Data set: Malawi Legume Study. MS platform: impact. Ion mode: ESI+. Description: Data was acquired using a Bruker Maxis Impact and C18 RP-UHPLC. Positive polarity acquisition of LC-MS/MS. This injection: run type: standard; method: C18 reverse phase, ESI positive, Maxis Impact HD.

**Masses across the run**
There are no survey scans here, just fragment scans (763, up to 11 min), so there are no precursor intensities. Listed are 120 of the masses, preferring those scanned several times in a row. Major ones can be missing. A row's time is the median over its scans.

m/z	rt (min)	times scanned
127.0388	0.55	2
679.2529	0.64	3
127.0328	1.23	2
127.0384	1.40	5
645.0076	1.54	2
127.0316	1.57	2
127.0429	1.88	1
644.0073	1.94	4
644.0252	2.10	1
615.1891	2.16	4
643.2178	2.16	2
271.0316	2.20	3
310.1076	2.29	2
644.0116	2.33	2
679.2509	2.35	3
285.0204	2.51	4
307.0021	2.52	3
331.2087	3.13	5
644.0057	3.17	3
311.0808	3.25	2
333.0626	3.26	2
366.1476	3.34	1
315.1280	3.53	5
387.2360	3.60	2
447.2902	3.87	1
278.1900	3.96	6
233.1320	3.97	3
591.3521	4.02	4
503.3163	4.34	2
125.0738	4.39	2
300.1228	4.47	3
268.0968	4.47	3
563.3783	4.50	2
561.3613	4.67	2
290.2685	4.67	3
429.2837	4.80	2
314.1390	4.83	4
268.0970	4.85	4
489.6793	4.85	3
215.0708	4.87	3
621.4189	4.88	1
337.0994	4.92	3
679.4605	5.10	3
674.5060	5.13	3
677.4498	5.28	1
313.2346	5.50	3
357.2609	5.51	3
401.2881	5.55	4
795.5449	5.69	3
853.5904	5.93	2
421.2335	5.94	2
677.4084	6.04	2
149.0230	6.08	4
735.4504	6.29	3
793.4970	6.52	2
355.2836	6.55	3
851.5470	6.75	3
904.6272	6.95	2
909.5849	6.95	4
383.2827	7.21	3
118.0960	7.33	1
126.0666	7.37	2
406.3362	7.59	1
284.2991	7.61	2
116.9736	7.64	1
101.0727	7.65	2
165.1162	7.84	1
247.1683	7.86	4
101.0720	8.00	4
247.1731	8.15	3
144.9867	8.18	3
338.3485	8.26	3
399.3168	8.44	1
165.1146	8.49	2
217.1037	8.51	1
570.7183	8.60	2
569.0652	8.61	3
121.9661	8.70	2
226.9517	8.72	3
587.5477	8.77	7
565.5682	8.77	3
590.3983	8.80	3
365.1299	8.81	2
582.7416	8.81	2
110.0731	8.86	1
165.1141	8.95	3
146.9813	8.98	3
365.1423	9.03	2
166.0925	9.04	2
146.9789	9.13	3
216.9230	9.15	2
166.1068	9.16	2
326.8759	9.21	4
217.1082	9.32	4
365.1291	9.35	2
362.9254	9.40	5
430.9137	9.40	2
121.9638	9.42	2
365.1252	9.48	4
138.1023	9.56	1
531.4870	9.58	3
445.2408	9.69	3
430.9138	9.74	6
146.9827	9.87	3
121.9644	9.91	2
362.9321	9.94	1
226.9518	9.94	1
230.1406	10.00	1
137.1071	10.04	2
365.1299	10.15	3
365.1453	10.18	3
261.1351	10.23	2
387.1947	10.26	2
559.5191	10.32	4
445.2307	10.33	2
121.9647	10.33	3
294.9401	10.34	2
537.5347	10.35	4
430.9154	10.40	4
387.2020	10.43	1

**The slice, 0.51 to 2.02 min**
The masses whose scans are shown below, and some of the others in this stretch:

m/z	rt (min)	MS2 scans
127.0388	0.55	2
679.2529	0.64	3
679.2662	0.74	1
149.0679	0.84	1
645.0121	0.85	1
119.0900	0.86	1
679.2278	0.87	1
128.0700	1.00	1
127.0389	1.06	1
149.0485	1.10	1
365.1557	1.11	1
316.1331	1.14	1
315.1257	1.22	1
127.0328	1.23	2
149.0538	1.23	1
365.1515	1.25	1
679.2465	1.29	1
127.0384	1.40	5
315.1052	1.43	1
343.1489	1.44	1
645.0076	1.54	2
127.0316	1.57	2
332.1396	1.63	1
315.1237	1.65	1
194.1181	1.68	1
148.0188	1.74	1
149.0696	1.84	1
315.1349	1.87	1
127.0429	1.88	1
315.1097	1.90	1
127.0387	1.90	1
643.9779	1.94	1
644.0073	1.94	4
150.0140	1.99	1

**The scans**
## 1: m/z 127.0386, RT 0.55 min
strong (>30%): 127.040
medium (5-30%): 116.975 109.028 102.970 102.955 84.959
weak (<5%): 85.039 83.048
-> Tentative composition C6H7O3+.

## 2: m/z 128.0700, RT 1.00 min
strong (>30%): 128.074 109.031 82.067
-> Tentative composition C6H10NO2+. This scan alone may not settle the call.

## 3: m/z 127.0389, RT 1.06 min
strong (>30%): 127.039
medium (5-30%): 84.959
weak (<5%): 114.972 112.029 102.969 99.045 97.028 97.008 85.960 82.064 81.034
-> Tentative composition C6H7O3+.

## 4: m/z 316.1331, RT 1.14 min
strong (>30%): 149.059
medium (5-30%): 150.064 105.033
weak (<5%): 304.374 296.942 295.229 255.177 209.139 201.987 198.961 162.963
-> Tentative formulas, best first: C13H22N3O4S+ 0.13.

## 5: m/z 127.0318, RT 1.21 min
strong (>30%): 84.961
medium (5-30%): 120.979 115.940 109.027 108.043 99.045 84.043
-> Reads as inorganic or metal-containing ion.

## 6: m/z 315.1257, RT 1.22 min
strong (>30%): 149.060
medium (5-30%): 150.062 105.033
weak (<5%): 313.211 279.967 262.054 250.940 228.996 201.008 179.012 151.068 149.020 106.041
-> [M+H]+ of C18H18O5, probably Diethylene glycol dibenzoate, O=C(OCCOCCOC(=O)c1ccccc1)c1ccccc1.
Fragment ions: 149.060 C9H9O2+ (piece *CCOC(=O)c1ccccc1); 105.033 C7H5O+ benzoyl
Chance of each structure for C18H18O5 [M+H]+: 0.89 Diethylene glycol dibenzoate, O=C(OCCOCCOC(=O)c1ccccc1)c1ccccc1; 0.11 none of these

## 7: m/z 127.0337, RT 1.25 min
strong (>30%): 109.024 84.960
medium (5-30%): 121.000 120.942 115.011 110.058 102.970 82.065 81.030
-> Losses from the precursor: H2O to 109.024.

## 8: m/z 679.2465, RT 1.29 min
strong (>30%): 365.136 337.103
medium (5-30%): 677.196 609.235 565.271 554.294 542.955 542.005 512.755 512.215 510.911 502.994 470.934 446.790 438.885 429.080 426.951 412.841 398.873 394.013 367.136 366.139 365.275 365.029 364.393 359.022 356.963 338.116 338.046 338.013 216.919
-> Tentative composition C35H35N8O5S+.
Fragment ions: 565.271 C31H33N8O3+ loss of C4H2O2S
Chance of each structure for C35H34N8O5S [M+H]+: 0.32 [C-]#[N+]C(=Cc1cc2c(s1)-c1ccc(N(C)CCOC(=O)NCc3ccc(COc4nc(N)nc5nc[nH]c45)cc3)cc1C2(C)C)C(=O)OC; 0.06 COC(=O)C(C#N)=Cc1cc2c(s1)-c1ccc(N(C)CCOC(=O)NCc3ccc(COc4nc(N)nc5nc[nH]c45)cc3)cc1C2(C)C; 0.62 none of these

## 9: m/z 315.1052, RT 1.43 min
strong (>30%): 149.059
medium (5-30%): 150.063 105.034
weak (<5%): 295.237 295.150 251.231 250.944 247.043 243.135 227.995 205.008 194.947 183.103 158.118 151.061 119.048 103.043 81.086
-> Not annotated.

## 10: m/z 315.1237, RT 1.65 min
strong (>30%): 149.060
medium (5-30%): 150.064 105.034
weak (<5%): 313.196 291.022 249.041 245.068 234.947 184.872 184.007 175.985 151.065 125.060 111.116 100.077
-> [M+H]+ of C18H18O5, probably Diethylene glycol dibenzoate, O=C(OCCOCCOC(=O)c1ccccc1)c1ccccc1. This scan alone may not settle the call.
Fragment ions: 149.060 C9H9O2+ (piece *CCOC(=O)c1ccccc1); 105.034 C7H5O+ benzoyl
Chance of each structure for C18H18O5 [M+H]+: 0.78 Diethylene glycol dibenzoate, O=C(OCCOCCOC(=O)c1ccccc1)c1ccccc1; 0.22 none of these

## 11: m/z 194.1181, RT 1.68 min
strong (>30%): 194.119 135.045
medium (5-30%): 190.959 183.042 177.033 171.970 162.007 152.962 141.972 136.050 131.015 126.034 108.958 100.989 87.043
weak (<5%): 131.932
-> Tentative composition C11H16NO2+.

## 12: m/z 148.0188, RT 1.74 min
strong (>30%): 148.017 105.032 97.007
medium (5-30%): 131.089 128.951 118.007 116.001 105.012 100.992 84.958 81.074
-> Losses from the precursor: CH2O to 118.007, HNCO to 105.012.

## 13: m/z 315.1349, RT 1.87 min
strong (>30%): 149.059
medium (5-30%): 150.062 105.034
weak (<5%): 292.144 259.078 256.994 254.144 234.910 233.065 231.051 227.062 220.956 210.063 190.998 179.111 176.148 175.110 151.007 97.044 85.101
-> Tentative formulas, best first: C17H19N2O4+ 0.59. If right, neutral C17H18N2O4, [M+H]+. Under C17H19N2O4+: assigned ions: 149.059 C9H9O2+, 105.034 C7H5O+.

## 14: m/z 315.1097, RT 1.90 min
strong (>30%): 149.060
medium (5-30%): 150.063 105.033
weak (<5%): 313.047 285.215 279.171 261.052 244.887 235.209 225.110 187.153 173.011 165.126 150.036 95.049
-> Tentative formulas, best first: C15H15N4O4+ 0.39.

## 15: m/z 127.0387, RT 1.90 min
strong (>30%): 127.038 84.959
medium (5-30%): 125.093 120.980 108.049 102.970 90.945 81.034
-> Tentative composition C6H7O3+. This scan alone may not settle the call.

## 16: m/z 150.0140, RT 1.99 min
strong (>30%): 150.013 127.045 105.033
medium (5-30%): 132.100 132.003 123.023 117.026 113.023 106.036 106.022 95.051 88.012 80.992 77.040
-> Losses from the precursor: H2O to 132.003. Small ions: 77.040 C6H5+.

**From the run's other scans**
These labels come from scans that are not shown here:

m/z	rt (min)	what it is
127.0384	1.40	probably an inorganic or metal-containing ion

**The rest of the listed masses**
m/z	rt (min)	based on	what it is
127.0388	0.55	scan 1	tentatively C6H7O3+
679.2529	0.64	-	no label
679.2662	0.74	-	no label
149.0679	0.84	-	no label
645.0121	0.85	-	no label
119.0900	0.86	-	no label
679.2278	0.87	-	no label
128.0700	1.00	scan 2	tentatively C6H10NO2+
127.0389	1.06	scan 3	tentatively C6H7O3+
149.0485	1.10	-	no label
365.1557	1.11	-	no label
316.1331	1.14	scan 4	no label
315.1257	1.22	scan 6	likely Diethylene glycol dibenzoate, C18H18O5 [M+H]+, usually a lab contaminant
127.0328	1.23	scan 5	probably an inorganic or metal-containing ion
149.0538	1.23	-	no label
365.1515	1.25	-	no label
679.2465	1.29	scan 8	tentatively C35H35N8O5S+
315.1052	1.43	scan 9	no label
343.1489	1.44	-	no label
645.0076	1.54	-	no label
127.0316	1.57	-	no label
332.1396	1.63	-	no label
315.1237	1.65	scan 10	likely Diethylene glycol dibenzoate, C18H18O5 [M+H]+, usually a lab contaminant
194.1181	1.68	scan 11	tentatively C11H16NO2+
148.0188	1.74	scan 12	no label
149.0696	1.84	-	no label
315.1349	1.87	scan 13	no label
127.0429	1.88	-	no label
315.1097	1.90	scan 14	no label
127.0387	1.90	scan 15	tentatively C6H7O3+
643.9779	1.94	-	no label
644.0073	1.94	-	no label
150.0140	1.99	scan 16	no label